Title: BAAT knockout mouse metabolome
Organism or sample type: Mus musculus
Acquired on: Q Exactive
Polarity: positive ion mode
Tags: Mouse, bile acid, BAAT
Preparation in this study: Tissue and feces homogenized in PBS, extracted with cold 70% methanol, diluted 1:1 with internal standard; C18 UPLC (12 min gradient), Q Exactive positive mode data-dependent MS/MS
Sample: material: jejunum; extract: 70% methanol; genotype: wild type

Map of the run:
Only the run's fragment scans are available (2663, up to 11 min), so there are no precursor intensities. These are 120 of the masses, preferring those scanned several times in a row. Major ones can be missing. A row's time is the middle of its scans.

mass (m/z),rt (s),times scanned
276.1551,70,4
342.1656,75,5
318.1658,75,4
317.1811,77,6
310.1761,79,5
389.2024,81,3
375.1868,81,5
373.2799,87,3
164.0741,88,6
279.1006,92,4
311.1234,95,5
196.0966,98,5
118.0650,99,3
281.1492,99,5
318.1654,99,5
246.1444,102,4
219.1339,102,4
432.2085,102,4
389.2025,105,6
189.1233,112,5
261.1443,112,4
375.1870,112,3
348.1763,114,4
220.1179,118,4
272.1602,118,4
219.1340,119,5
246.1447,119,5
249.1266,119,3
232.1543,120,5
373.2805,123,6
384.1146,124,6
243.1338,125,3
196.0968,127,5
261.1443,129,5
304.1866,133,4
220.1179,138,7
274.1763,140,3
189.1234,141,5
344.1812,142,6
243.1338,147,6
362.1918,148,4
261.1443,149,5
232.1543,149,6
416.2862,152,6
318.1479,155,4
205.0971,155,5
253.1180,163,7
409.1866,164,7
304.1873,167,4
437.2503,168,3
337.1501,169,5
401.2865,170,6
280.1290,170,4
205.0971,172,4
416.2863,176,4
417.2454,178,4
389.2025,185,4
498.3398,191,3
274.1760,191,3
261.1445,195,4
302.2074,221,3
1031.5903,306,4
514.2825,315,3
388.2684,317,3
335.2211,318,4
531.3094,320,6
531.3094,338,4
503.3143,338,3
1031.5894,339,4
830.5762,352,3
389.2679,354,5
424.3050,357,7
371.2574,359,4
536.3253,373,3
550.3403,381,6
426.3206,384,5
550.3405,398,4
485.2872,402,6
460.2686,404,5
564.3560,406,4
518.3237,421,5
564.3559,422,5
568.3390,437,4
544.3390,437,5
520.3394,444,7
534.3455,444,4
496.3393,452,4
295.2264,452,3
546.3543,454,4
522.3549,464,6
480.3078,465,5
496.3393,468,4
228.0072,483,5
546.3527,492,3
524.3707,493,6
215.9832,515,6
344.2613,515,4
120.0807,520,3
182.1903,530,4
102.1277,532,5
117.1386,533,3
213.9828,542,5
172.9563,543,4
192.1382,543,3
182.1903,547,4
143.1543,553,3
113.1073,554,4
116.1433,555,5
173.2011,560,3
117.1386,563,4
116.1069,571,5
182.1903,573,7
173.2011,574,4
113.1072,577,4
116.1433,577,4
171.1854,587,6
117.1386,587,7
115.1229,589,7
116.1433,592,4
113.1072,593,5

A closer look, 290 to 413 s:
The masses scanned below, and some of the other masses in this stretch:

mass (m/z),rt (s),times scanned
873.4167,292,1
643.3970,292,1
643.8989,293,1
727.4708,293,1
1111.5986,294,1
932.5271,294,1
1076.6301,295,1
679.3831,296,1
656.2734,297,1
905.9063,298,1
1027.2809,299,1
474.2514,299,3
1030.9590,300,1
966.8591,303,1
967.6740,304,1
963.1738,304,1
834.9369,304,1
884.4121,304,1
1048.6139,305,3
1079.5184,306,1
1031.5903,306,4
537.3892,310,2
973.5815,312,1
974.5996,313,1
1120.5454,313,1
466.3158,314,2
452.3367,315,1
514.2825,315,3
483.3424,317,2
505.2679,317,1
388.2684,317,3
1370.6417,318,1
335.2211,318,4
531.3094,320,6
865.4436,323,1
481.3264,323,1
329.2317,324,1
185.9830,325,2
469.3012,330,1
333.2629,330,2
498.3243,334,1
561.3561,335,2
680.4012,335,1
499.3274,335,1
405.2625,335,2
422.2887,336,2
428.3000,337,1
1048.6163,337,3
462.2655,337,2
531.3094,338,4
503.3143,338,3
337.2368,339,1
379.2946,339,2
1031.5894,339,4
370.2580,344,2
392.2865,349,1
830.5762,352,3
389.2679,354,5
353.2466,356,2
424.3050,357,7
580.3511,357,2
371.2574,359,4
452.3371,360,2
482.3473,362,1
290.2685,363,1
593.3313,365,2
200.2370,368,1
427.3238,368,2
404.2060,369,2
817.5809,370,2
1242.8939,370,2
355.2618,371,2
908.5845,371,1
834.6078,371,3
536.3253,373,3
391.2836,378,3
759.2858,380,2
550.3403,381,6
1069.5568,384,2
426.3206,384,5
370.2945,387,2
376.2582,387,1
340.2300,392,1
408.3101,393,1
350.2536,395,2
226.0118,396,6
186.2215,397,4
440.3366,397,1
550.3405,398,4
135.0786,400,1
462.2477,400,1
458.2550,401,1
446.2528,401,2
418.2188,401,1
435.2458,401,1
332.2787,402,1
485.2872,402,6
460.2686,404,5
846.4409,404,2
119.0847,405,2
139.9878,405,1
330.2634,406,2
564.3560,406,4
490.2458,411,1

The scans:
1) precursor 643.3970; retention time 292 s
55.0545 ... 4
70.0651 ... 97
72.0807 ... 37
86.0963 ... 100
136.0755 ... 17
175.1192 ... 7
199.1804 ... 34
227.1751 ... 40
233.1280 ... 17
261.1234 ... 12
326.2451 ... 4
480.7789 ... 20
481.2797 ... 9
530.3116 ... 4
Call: Low-mass fragments fit 136.0755 C8H10NO+, 86.0963 C5H12N+, 72.0807 C4H10N+, 70.0651 C4H8N+. No formula scored well. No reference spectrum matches.

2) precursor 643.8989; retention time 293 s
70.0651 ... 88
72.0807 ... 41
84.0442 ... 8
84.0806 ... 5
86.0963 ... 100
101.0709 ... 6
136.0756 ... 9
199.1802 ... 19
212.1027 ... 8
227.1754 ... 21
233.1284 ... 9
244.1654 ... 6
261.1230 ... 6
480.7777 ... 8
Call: Low-mass fragments fit 136.0756 C8H10NO+, 101.0709 C4H9N2O+, 86.0963 C5H12N+, 84.0442 C4H6NO+, 72.0807 C4H10N+, 70.0651 C4H8N+. No formula scored well. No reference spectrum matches.

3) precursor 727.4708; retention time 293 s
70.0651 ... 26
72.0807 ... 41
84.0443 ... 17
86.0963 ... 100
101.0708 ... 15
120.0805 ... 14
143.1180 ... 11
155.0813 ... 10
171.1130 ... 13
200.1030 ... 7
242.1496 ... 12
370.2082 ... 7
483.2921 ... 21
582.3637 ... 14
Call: Low-mass fragments fit 171.1130 C8H15N2O2+, 155.0813 C7H11N2O2+, 143.1180 C7H15N2O+, 120.0805 C8H10N+, 101.0708 C4H9N2O+, 86.0963 C5H12N+, 84.0443 C4H6NO+, 72.0807 C4H10N+, 70.0651 C4H8N+. No formula scored well. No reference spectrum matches.

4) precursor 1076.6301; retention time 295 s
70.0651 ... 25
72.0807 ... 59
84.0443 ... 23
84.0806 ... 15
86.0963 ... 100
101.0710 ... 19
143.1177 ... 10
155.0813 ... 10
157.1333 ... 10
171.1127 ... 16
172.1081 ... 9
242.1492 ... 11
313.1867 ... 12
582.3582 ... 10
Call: Low-mass fragments fit 172.1081 C7H14N3O2+, 171.1127 C8H15N2O2+, 157.1333 C8H17N2O+, 155.0813 C7H11N2O2+, 143.1177 C7H15N2O+, 101.0710 C4H9N2O+, 86.0963 C5H12N+, 84.0806 C5H10N+, 84.0443 C4H6NO+, 72.0807 C4H10N+, 70.0651 C4H8N+. No formula scored well. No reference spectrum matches.

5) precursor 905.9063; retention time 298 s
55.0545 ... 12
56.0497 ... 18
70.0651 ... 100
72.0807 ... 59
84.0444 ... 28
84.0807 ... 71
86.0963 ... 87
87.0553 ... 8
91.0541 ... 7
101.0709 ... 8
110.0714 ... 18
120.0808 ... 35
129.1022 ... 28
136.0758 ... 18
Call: Low-mass fragments fit 136.0758 C8H10NO+, 129.1022 C6H13N2O+, 120.0808 C8H10N+, 110.0714 C5H8N3+, 101.0709 C4H9N2O+, 91.0541 C7H7+, 87.0553 C3H7N2O+, 86.0963 C5H12N+, 84.0807 C5H10N+, 84.0444 C4H6NO+, 72.0807 C4H10N+, 70.0651 C4H8N+, 56.0497 C3H6N+, 55.0545 C4H7+. No formula scored well. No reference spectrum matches.

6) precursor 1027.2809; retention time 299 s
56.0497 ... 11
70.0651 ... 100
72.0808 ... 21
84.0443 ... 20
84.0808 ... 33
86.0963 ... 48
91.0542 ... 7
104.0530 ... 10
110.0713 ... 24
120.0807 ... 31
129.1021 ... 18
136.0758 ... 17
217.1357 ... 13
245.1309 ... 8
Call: Low-mass fragments fit 136.0758 C8H10NO+, 129.1021 C6H13N2O+, 120.0807 C8H10N+, 110.0713 C5H8N3+, 91.0542 C7H7+, 86.0963 C5H12N+, 84.0808 C5H10N+, 84.0443 C4H6NO+, 72.0808 C4H10N+, 70.0651 C4H8N+, 56.0497 C3H6N+. No formula scored well. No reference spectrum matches.

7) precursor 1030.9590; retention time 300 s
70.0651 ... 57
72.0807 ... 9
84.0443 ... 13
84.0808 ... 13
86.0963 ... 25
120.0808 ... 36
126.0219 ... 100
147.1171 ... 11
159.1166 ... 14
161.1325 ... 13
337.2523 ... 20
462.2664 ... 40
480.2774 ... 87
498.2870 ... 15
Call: Low-mass fragments fit 161.1325 C12H17+, 159.1166 C12H15+, 147.1171 C11H15+, 120.0808 C8H10N+, 86.0963 C5H12N+, 84.0808 C5H10N+, 84.0443 C4H6NO+, 72.0807 C4H10N+, 70.0651 C4H8N+. No formula scored well. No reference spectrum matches.

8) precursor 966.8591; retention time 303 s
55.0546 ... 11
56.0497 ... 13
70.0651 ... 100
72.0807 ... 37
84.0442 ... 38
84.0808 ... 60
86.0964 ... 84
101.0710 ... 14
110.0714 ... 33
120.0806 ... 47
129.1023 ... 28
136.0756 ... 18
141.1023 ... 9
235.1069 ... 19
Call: Low-mass fragments fit 141.1023 C7H13N2O+, 136.0756 C8H10NO+, 129.1023 C6H13N2O+, 120.0806 C8H10N+, 110.0714 C5H8N3+, 101.0710 C4H9N2O+, 86.0964 C5H12N+, 84.0808 C5H10N+, 84.0442 C4H6NO+, 72.0807 C4H10N+, 70.0651 C4H8N+, 56.0497 C3H6N+, 55.0546 C4H7+. No formula scored well. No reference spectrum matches.

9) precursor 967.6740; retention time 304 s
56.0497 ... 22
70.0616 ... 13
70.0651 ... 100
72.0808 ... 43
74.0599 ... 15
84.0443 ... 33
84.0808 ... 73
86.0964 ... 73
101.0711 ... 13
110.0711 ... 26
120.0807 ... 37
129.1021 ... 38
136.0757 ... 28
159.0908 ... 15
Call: Low-mass fragments fit 136.0757 C8H10NO+, 129.1021 C6H13N2O+, 120.0807 C8H10N+, 110.0711 C5H8N3+, 101.0711 C4H9N2O+, 86.0964 C5H12N+, 84.0808 C5H10N+, 84.0443 C4H6NO+, 74.0599 C3H8NO+, 72.0808 C4H10N+, 70.0651 C4H8N+, 56.0497 C3H6N+. No formula scored well. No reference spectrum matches.

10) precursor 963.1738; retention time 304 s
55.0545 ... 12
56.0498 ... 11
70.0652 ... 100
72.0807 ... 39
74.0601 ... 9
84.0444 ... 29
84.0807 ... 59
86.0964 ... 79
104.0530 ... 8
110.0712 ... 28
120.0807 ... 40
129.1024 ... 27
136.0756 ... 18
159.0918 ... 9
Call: Low-mass fragments fit 159.0918 C10H11N2+, 136.0756 C8H10NO+, 129.1024 C6H13N2O+, 120.0807 C8H10N+, 110.0712 C5H8N3+, 86.0964 C5H12N+, 84.0807 C5H10N+, 84.0444 C4H6NO+, 74.0601 C3H8NO+, 72.0807 C4H10N+, 70.0652 C4H8N+, 56.0498 C3H6N+, 55.0545 C4H7+. No formula scored well. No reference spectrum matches.

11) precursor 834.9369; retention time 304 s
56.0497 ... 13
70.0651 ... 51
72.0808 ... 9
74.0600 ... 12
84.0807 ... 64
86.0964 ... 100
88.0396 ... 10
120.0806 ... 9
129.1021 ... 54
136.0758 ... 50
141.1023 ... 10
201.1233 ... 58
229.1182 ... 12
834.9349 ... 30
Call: Low-mass fragments fit 141.1023 C7H13N2O+, 136.0758 C8H10NO+, 129.1021 C6H13N2O+, 120.0806 C8H10N+, 88.0396 C3H6NO2+, 86.0964 C5H12N+, 84.0807 C5H10N+, 74.0600 C3H8NO+, 72.0808 C4H10N+, 70.0651 C4H8N+, 56.0497 C3H6N+. No formula scored well. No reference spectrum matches.

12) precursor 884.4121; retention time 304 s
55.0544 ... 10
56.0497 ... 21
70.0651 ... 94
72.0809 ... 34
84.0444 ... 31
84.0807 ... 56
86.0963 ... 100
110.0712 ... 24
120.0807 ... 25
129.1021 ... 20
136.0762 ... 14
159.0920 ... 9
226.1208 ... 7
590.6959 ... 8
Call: Low-mass fragments fit 159.0920 C10H11N2+, 136.0762 C8H10NO+, 129.1021 C6H13N2O+, 120.0807 C8H10N+, 110.0712 C5H8N3+, 86.0963 C5H12N+, 84.0807 C5H10N+, 84.0444 C4H6NO+, 72.0809 C4H10N+, 70.0651 C4H8N+, 56.0497 C3H6N+, 55.0544 C4H7+. No formula scored well. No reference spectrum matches.

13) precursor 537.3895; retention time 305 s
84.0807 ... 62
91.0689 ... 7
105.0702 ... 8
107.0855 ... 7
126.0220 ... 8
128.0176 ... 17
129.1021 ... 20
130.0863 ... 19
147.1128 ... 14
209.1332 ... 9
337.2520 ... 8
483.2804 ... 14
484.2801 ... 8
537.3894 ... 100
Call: Ion C30H53N2O6+, likely [M+H]+ of C30H52N2O6; structure open. (p = 0.97). Likely class: Steroids and steroid derivatives.
Peaks:
  84.0807 C5H10N+
  105.0702 C8H9+
  107.0855 C8H11+
  129.1021 C6H13N2O+
  130.0863 C6H12NO2+
  147.1128 C6H15N2O2+
  209.1332 C16H17+
  537.3894 C30H53N2O6+ precursor

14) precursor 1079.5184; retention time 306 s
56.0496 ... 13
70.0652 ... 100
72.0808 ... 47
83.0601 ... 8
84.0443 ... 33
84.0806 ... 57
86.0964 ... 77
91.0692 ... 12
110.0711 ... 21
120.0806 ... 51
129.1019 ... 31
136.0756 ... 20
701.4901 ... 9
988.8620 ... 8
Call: Low-mass fragments fit 136.0756 C8H10NO+, 129.1019 C6H13N2O+, 120.0806 C8H10N+, 110.0711 C5H8N3+, 86.0964 C5H12N+, 84.0806 C5H10N+, 84.0443 C4H6NO+, 83.0601 C4H7N2+, 72.0808 C4H10N+, 70.0652 C4H8N+, 56.0496 C3H6N+. No formula scored well. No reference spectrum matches.

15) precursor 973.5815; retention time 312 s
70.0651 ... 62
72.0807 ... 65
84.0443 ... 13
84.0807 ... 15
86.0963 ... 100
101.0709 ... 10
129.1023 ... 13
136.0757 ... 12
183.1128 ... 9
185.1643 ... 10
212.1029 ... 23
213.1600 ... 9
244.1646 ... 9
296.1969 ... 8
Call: Low-mass fragments fit 136.0757 C8H10NO+, 129.1023 C6H13N2O+, 101.0709 C4H9N2O+, 86.0963 C5H12N+, 84.0807 C5H10N+, 84.0443 C4H6NO+, 72.0807 C4H10N+, 70.0651 C4H8N+. No formula scored well. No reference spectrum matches.

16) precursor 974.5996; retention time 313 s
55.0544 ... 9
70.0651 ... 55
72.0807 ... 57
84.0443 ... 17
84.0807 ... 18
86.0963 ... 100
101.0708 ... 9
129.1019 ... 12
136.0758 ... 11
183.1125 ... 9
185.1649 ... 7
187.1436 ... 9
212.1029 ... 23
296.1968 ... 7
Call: Low-mass fragments fit 136.0758 C8H10NO+, 129.1019 C6H13N2O+, 101.0708 C4H9N2O+, 86.0963 C5H12N+, 84.0807 C5H10N+, 84.0443 C4H6NO+, 72.0807 C4H10N+, 70.0651 C4H8N+, 55.0544 C4H7+. No formula scored well. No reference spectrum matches.

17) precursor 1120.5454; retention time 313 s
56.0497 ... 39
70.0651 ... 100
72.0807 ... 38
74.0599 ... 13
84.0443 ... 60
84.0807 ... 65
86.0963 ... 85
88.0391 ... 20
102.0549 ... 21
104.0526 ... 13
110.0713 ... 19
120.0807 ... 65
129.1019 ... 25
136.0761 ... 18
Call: Low-mass fragments fit 136.0761 C8H10NO+, 129.1019 C6H13N2O+, 120.0807 C8H10N+, 110.0713 C5H8N3+, 102.0549 C4H8NO2+, 88.0391 C3H6NO2+, 86.0963 C5H12N+, 84.0807 C5H10N+, 84.0443 C4H6NO+, 74.0599 C3H8NO+, 72.0807 C4H10N+, 70.0651 C4H8N+, 56.0497 C3H6N+. No formula scored well. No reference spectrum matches.

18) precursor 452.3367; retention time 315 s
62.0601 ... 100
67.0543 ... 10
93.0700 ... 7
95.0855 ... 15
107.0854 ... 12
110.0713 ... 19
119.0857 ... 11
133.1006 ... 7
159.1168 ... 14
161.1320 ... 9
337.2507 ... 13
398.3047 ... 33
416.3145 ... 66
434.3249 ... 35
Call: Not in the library, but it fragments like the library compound (CC(CCC(=O)OCC(C)(C)N)C1CCC2C3C(O)C(O)C4CC(O)CCC4(C)C3CCC12C) offset by -28.0313 = -C2H4. That gives C26H45NO5 ([M+H]+). Treat the relationship as a lead only.
Peaks:
  62.0601 C2H8NO+
  67.0543 C5H7+
  93.0700 C7H9+
  95.0855 C7H11+
  107.0854 C8H11+
  119.0857 C9H11+
  133.1006 C10H13+
  159.1168 C12H15+
  161.1320 C12H17+
  398.3047 C26H40NO2+ (loss of 3 H2O)
  416.3145 C26H42NO3+ (loss of 2 H2O)
  434.3249 C26H44NO4+ (loss of H2O)

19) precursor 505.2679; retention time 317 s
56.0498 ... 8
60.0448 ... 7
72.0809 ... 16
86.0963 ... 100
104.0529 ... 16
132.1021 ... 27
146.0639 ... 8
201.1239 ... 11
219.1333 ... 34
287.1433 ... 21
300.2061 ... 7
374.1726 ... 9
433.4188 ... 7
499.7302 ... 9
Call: Ion C22H41N4O7S+, likely [M+H]+ of C22H40N4O7S; structure open. (p = 0.98). Likely class: Carboxylic acids and derivatives.
Peaks:
  56.0498 C3H6N+
  60.0448 C2H6NO+
  72.0809 C4H10N+
  86.0963 C5H12N+
  104.0529 C4H10NS+
  132.1021 C6H14NO2+
  146.0639 C6H12NOS+
  201.1239 C9H17N2O3+
  219.1333 C9H19N2O4+

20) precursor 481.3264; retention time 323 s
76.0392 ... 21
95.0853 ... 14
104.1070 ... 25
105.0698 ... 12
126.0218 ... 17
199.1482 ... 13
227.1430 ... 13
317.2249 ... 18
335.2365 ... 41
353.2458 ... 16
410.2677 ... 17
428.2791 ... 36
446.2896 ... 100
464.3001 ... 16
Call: Tentative composition C26H45N2O6+. (p = 0.69). Likely class: Steroids and steroid derivatives.
Peaks:
  76.0392 C2H6NO2+
  95.0853 C7H11+
  104.1070 C5H14NO+
  105.0698 C8H9+
  199.1482 C15H19+
  227.1430 C16H19O+
  317.2249 C24H29+
  335.2365 C24H31O+
  410.2677 C26H36NO3+
  428.2791 C26H38NO4+ (loss of 2 H2O + NH3)
  446.2896 C26H40NO5+ (loss of H2O + NH3)
  464.3001 C26H42NO6+ (loss of NH3)

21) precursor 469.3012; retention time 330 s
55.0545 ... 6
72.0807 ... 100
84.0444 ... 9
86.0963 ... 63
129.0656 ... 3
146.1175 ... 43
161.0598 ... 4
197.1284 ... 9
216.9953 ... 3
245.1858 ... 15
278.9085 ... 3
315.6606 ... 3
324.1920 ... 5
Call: Low-mass fragments fit 146.1175 C7H16NO2+, 86.0963 C5H12N+, 84.0444 C4H6NO+, 72.0807 C4H10N+, 55.0545 C4H7+. Tentative formulas, best first: C23H41N4O6+, score 0.49. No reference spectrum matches.

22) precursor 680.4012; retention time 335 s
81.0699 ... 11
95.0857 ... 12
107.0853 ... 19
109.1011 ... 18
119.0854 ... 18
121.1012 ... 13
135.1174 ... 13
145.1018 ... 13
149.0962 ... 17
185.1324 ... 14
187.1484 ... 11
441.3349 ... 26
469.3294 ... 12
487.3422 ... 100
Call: Ion C36H58NO11+, likely [M+NH4]+ of C36H54O11; structure open. (p = 0.97).
Peaks:
  81.0699 C6H9+
  95.0857 C7H11+
  107.0853 C8H11+
  109.1011 C8H13+
  119.0854 C9H11+
  121.1012 C9H13+
  135.1174 C10H15+
  145.1018 C11H13+
  149.0962 C10H13O+
  185.1324 C14H17+
  187.1484 C14H19+
  441.3349 C29H45O3+
  469.3294 C30H45O4+
  487.3422 C30H47O5+

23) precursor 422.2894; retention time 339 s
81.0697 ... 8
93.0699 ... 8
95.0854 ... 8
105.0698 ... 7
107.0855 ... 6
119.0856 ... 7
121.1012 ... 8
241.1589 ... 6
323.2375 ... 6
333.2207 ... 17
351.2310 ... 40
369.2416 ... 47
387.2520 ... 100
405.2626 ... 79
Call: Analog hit: Digitoxigenin | CC12CCC(O)CC1CCC1C2CCC2(C)C(C3=CC(=O)OC3)CCC12O | [M+NH4]+ | delta +30.0106 | +CH2O. Likely C24H36O5, observed as [M+NH4]+. Treat the relationship as a lead only.
Peaks:
  81.0697 C6H9+
  93.0699 C7H9+
  95.0854 C7H11+
  105.0698 C8H9+
  107.0855 C8H11+
  119.0856 C9H11+
  121.1012 C9H13+
  323.2375 C23H31O+
  351.2310 C24H31O2+
  369.2416 C24H33O3+ (loss of 2 H2O + NH3)
  387.2520 C24H35O4+ (loss of H2O + NH3)
  405.2626 C24H37O5+ (loss of NH3)

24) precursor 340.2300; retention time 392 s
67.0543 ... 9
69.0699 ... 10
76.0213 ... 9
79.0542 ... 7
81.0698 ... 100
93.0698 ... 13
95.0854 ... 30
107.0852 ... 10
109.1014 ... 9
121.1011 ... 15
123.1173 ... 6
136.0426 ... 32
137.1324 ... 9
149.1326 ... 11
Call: [M+H]+ of C19H33NO2S, probably S-[(2E,6E)-farnesyl]-cysteine methyl ester, COC(=O)C(N)CSCC=C(C)CCC=C(C)CCC=C(C)C. (p = 0.77). Likely class: Prenol lipids.
Candidates for C19H33NO2S [M+H]+, with the chance of each:
  S-[(2E,6E)-farnesyl]-cysteine methyl ester, COC(=O)C(N)CSCC=C(C)CCC=C(C)CCC=C(C)C 0.77
  something else 0.23
Peaks:
  67.0543 C5H7+
  69.0699 C5H9+ (piece *CC=C(C)C)
  76.0213 C2H6NS+
  79.0542 C6H7+
  81.0698 C6H9+
  93.0698 C7H9+
  95.0854 C7H11+
  107.0852 C8H11+
  109.1014 C8H13+
  121.1011 C9H13+
  123.1173 C9H15+ (piece *C=C(C)CCC=C(C)C)
  136.0426 C4H10NO2S+ (piece *SCC(N)C(=O)OC)
  137.1324 C10H17+ (piece *CC=C(C)CCC=C(C)C)
  149.1326 C11H17+

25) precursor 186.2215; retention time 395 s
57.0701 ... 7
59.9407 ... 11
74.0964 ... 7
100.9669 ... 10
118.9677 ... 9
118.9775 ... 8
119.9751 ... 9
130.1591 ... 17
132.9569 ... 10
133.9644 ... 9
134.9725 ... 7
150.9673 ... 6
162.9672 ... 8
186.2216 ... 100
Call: Composition C12H28N+; not identified further.

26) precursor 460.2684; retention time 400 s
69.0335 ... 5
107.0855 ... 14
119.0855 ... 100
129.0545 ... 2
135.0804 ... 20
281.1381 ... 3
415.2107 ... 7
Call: Tentative composition C26H38NO6+. This scan alone may not settle the call. (p = 0.70).
Peaks:
  69.0335 C4H5O+
  107.0855 C8H11+
  119.0855 C9H11+
  135.0804 C9H11O+
  415.2107 C24H31O6+ (loss of C2H7N)

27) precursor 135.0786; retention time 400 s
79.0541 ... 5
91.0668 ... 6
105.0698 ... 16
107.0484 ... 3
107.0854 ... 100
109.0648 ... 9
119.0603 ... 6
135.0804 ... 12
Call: Ion C9H11O+, likely [M+H]+ of C9H10O; structure open. (p = 0.87).
Candidates for C9H10O [M+H]+, with the chance of each:
  Cinnamic alcohol, OCC=Cc1ccccc1 0.28
  2,4-Dimethylbenzaldehyde, Cc1ccc(C=O)c(C)c1 0.11
  2-but-1-en-3-yn-2-ylpent-2-enal, C#CC(=C)C(C=O)=CCC 0.03
  something else 0.58
Peaks:
  79.0541 C6H7+ (loss of C3H4O)
  105.0698 C8H9+ (loss of CH2O)
  107.0854 C8H11+ (loss of CO)
  109.0648 C7H9O+ (loss of C2H2)
  135.0804 C9H11O+ precursor

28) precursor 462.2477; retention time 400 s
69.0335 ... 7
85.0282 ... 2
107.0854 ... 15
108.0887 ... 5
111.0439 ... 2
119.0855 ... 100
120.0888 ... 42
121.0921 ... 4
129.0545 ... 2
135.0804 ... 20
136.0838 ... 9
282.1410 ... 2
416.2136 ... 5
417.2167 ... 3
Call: Low-mass fragments fit 135.0804 C9H11O+, 119.0855 C9H11+, 107.0854 C8H11+, 69.0335 C4H5O+. No formula scored well. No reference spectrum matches.

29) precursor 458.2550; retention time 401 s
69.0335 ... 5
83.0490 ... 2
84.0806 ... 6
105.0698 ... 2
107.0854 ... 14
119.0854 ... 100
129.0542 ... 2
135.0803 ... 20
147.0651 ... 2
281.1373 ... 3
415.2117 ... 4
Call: Low-mass fragments fit 135.0803 C9H11O+, 119.0854 C9H11+, 107.0854 C8H11+, 84.0806 C5H10N+, 69.0335 C4H5O+. Tentative formulas, best first: C26H36NO6+, score 0.35. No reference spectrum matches.

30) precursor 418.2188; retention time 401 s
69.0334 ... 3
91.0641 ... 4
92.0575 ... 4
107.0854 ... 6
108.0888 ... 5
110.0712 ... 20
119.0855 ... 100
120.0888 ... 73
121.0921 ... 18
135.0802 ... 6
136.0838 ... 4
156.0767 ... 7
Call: Low-mass fragments fit 156.0767 C6H10N3O2+, 135.0802 C9H11O+, 119.0855 C9H11+, 110.0712 C5H8N3+, 107.0854 C8H11+. Tentative formulas, best first: C19H36N3O3S2+, score 0.13. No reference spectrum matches.

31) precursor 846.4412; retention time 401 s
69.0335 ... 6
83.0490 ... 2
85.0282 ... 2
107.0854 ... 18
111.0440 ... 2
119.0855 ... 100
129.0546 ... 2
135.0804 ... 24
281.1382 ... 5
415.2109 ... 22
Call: Tentatively Eplerenone, COC(=O)C1CC2=CC(=O)CCC2(C)C23OC2CC2(C)C(CCC24CCC(=O)O4)C13 or a related isomer (C24H30O6, [2M+NH4]+). (p = 0.53). Likely class: Steroids and steroid derivatives. Another ion of the same compound would help confirm this.
Peaks:
  69.0335 C4H5O+
  107.0854 C8H11+
  119.0855 C9H11+
  135.0804 C9H11O+
  281.1382 C15H21O5+
  415.2109 C24H31O6+

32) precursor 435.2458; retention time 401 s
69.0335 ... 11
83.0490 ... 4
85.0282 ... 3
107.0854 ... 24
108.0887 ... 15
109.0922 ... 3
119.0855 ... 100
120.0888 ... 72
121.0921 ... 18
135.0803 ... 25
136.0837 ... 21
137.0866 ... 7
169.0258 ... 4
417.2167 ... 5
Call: Low-mass fragments fit 135.0803 C9H11O+, 119.0855 C9H11+, 107.0854 C8H11+, 69.0335 C4H5O+. Tentative formulas, best first: C21H36N2NaO6+, score 0.15. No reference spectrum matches.

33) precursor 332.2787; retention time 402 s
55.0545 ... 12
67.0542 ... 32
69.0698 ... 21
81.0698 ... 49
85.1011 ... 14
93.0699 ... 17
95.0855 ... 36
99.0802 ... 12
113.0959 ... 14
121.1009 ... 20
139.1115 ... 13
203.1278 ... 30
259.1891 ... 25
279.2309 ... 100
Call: Ion C18H38NO4+, likely [M+NH4]+ of C18H34O4; structure open. (p = 0.88).
Peaks:
  55.0545 C4H7+
  67.0542 C5H7+
  69.0698 C5H9+
  81.0698 C6H9+
  85.1011 C6H13+
  93.0699 C7H9+
  95.0855 C7H11+
  99.0802 C6H11O+
  113.0959 C7H13O+
  121.1009 C9H13+
  139.1115 C9H15O+
  203.1278 C10H19O4+
  279.2309 C18H31O2+ (loss of 2 H2O + NH3)

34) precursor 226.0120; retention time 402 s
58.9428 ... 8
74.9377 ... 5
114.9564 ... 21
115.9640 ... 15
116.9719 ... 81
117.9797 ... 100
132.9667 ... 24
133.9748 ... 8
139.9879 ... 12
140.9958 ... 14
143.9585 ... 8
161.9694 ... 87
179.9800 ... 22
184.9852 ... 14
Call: Reads as inorganic or metal-containing ion. (p = 0.80)

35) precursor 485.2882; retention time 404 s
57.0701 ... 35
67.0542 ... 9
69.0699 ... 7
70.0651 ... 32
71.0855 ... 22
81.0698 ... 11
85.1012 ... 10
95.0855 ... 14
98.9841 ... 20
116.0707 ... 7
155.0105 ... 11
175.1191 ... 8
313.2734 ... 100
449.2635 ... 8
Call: Low-mass fragments fit 116.0707 C5H10NO2+, 95.0855 C7H11+, 85.1012 C6H13+, 81.0698 C6H9+, 71.0855 C5H11+, 70.0651 C4H8N+, 69.0699 C5H9+, 67.0542 C5H7+, 57.0701 C4H9+. No formula scored well. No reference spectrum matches.

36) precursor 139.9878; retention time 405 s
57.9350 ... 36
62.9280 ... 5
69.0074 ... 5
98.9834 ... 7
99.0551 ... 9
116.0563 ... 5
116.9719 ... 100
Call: Reads as inorganic or metal-containing ion. This scan alone may not settle the call. (p = 0.78)

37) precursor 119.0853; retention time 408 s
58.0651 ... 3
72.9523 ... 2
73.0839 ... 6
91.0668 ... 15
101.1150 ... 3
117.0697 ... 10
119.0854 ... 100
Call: Composition C9H11+; not identified further. This scan alone may not settle the call.

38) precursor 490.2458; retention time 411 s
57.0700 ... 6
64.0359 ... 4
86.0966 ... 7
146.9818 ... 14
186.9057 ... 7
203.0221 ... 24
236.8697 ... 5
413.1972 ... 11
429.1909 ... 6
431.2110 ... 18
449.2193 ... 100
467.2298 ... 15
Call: Low-mass fragments fit 86.0966 C5H12N+, 57.0700 C4H9+. No formula scored well. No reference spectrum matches.

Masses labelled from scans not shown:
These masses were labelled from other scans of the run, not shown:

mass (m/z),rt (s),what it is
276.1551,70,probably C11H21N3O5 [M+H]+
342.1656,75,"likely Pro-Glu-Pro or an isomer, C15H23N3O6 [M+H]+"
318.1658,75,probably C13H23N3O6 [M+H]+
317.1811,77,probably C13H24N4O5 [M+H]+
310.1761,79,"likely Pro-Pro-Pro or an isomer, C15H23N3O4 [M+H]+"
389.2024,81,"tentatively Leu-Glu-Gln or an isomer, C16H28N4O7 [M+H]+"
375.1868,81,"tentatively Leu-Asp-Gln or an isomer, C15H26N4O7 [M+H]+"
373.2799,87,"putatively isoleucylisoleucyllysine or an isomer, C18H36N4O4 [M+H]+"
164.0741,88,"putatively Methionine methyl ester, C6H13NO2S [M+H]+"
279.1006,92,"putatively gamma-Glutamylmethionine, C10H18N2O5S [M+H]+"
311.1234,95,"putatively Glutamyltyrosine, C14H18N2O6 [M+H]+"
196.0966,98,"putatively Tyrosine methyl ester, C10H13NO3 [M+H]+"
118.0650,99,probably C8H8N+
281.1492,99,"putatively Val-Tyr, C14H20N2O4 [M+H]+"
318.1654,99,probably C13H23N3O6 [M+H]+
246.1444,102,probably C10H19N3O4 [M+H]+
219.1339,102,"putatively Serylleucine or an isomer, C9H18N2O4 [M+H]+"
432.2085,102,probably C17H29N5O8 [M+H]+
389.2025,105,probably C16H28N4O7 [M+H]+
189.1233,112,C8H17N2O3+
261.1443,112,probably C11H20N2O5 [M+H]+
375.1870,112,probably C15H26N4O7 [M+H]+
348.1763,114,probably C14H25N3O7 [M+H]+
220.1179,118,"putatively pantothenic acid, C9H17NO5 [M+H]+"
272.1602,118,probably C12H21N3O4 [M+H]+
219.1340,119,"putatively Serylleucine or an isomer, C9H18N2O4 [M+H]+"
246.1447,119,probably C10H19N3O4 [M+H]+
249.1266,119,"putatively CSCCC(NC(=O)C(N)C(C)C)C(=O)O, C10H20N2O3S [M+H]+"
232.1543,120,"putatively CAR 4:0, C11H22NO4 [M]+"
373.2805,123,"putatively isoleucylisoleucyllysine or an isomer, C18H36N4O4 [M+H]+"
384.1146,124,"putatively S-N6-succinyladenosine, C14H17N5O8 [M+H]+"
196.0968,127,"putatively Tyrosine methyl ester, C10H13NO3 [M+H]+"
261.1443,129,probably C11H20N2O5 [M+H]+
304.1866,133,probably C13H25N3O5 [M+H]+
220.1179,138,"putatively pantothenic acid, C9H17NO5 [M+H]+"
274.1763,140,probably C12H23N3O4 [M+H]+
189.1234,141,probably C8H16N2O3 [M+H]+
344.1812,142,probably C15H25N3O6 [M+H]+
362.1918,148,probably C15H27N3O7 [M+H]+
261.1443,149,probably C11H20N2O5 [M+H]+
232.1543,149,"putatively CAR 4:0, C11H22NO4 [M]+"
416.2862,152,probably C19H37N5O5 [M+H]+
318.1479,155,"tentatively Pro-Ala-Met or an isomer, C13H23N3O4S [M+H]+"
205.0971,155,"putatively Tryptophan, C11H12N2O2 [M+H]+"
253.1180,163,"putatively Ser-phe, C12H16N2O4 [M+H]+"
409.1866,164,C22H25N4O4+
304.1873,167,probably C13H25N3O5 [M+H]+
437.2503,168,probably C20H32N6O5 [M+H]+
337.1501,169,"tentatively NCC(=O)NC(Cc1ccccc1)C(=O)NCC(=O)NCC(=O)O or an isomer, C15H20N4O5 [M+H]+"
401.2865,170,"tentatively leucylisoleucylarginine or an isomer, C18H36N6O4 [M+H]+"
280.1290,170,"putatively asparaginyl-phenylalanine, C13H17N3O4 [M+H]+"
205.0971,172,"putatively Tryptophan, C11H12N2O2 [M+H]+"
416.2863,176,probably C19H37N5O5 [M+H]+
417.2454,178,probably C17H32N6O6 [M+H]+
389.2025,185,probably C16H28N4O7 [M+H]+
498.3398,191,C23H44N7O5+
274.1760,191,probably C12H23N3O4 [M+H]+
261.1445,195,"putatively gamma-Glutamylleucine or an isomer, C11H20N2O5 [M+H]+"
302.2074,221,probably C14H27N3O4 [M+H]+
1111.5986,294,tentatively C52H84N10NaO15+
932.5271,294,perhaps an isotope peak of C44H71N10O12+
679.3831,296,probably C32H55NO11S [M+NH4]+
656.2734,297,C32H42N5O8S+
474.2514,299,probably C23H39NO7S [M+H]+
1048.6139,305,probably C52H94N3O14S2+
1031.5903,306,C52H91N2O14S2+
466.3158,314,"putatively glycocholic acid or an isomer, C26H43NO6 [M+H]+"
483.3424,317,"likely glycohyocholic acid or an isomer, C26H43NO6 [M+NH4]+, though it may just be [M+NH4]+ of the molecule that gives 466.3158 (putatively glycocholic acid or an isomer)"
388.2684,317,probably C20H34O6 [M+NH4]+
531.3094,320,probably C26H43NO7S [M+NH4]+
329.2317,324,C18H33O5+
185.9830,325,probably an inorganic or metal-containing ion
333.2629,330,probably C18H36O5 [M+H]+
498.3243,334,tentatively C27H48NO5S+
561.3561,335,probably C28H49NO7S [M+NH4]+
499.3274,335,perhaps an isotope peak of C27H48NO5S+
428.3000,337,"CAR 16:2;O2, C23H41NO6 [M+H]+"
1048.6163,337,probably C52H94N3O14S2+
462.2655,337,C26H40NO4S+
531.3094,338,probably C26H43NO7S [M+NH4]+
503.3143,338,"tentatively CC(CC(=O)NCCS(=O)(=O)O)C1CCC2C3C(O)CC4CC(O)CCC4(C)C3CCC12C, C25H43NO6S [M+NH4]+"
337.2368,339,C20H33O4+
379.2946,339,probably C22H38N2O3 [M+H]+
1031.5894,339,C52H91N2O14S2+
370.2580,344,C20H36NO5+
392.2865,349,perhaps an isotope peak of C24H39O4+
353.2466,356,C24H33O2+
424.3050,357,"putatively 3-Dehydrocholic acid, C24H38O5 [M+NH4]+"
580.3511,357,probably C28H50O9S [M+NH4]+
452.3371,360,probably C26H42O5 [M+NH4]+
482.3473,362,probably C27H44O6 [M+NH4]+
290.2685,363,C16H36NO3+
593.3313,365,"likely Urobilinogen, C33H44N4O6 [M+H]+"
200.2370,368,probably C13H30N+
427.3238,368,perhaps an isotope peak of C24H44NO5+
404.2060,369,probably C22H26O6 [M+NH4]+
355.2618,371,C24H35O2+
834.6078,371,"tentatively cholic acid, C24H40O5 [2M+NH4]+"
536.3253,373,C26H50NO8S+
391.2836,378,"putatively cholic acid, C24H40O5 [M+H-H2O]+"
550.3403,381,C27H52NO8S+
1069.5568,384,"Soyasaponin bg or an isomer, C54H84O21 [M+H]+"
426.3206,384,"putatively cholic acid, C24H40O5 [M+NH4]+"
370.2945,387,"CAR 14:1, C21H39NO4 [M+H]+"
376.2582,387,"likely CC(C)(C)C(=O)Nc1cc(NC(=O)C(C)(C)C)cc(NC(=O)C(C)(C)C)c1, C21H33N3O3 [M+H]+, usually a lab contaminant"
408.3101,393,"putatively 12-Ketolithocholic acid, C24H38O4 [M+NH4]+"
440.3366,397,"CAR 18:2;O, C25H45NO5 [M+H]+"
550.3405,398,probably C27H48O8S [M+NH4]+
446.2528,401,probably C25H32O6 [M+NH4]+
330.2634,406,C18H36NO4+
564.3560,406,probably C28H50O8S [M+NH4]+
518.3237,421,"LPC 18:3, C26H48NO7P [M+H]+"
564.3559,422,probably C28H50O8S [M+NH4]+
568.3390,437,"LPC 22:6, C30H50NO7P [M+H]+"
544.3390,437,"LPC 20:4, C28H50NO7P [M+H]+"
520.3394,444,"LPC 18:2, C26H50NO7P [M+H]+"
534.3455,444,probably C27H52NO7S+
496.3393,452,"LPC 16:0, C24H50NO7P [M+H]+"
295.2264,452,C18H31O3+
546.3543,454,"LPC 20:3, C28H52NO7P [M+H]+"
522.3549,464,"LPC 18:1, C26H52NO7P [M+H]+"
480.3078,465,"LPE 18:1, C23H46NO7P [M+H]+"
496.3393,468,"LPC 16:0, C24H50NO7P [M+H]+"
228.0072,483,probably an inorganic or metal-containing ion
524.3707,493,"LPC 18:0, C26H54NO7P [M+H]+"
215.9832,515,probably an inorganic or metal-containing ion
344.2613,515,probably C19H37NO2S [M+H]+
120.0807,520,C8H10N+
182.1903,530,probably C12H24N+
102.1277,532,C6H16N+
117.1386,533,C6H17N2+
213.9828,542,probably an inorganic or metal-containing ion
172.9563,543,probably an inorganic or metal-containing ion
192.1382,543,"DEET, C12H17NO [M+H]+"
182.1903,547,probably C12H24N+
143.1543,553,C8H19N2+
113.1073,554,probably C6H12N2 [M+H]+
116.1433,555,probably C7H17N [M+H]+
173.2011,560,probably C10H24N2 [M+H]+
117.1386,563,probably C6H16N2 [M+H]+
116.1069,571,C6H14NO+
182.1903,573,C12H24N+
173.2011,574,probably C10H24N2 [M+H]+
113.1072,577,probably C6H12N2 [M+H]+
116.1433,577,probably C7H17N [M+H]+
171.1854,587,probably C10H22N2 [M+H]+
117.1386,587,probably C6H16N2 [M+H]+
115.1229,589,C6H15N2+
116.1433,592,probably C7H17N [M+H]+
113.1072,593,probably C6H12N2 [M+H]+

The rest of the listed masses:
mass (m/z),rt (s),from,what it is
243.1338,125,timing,probably [M+H-H2O]+ of the molecule that gives 261.1443 (C11H20N2O5)
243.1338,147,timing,probably [M+H-H2O]+ of the molecule that gives 261.1443 (C11H20N2O5)
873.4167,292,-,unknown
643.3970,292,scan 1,unknown
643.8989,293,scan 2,unknown
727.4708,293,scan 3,unknown
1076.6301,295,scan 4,unknown
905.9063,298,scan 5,unknown
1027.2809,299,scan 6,unknown
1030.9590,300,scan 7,unknown
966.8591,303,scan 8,unknown
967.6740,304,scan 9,unknown
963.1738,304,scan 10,unknown
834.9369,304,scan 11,unknown
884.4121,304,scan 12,unknown
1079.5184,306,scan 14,unknown
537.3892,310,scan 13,probably C30H52N2O6 [M+H]+
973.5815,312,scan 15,unknown
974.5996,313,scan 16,unknown
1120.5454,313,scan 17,unknown
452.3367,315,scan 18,probably C26H45NO5 [M+H]+
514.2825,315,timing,probably [M+H]+ of the molecule that gives 531.3094 (C26H43NO7S)
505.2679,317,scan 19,probably C22H40N4O7S [M+H]+
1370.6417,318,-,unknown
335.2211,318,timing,probably [M+H-2H2O]+ of the molecule that gives 388.2684 (C20H34O6)
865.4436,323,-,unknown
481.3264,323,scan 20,tentatively C26H45N2O6+
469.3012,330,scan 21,unknown
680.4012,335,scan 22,probably C36H54O11 [M+NH4]+
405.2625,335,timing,probably [M+H]+ of the molecule that gives 422.2887 (C24H36O5)
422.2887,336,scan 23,probably C24H36O5 [M+NH4]+
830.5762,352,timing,probably [2M+NH4]+ of the molecule that gives 424.3050 (putatively 3-Dehydrocholic acid)
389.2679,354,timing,probably [M+H-H2O]+ of the molecule that gives 424.3050 (putatively 3-Dehydrocholic acid)
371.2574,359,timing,probably [M+H-2H2O]+ of the molecule that gives 424.3050 (putatively 3-Dehydrocholic acid)
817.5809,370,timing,probably [2M+H]+ of the molecule that gives 834.6078 (tentatively cholic acid)
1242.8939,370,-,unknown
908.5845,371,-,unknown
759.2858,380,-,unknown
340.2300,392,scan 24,"likely S-[(2E,6E)-farnesyl]-cysteine methyl ester, C19H33NO2S [M+H]+"
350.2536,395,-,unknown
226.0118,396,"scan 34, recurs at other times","probably an inorganic or metal-containing ion (perhaps background, or a peak's tail)"
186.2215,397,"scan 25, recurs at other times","probably C12H28N+ (perhaps background, or a peak's tail)"
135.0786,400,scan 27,probably C9H10O [M+H]+
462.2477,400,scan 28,unknown
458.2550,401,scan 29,unknown
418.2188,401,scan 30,unknown
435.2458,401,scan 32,unknown
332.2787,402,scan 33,probably C18H34O4 [M+NH4]+
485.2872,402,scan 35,unknown
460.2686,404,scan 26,tentatively C26H38NO6+
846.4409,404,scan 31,"tentatively Eplerenone or an isomer, C24H30O6 [2M+NH4]+"
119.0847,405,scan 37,probably C9H11+
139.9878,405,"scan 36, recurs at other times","probably an inorganic or metal-containing ion (perhaps background, or a peak's tail)"
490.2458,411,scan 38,unknown
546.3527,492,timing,probably [M+Na]+ of the molecule that gives 524.3707 (LPC 18:0)

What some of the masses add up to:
- At 129 s, 2 masses probably come from one molecule, C11H20N2O5: 261.1443 [M+H]+ and 243.1338 [M+H-H2O]+.
- At 149 s, 2 masses probably come from one molecule, C11H20N2O5: 261.1443 [M+H]+ and 243.1338 [M+H-H2O]+.
- At 317 s, 2 masses probably come from one molecule, C20H34O6: 388.2684 [M+NH4]+ and 335.2211 [M+H-2H2O]+.
- At 320 s, 2 masses probably come from one molecule, C26H43NO7S: 531.3094 [M+NH4]+ and 514.2825 [M+H]+.
- At 336 s, 2 masses probably come from one molecule, C24H36O5: 422.2887 [M+NH4]+ and 405.2625 [M+H]+.
- At 357 s, 4 masses probably come from one molecule, putatively 3-Dehydrocholic acid (C24H38O5): 424.3050 [M+NH4]+, 389.2679 [M+H-H2O]+, 371.2574 [M+H-2H2O]+ and 830.5762 [2M+NH4]+.
- At 371 s, 2 masses probably come from one molecule, tentatively cholic acid (C24H40O5): 834.6078 [2M+NH4]+ and 817.5809 [2M+H]+.
- At 493 s, 2 masses probably come from one molecule, LPC 18:0 (C26H54NO7P): 524.3707 [M+H]+ and 546.3527 [M+Na]+.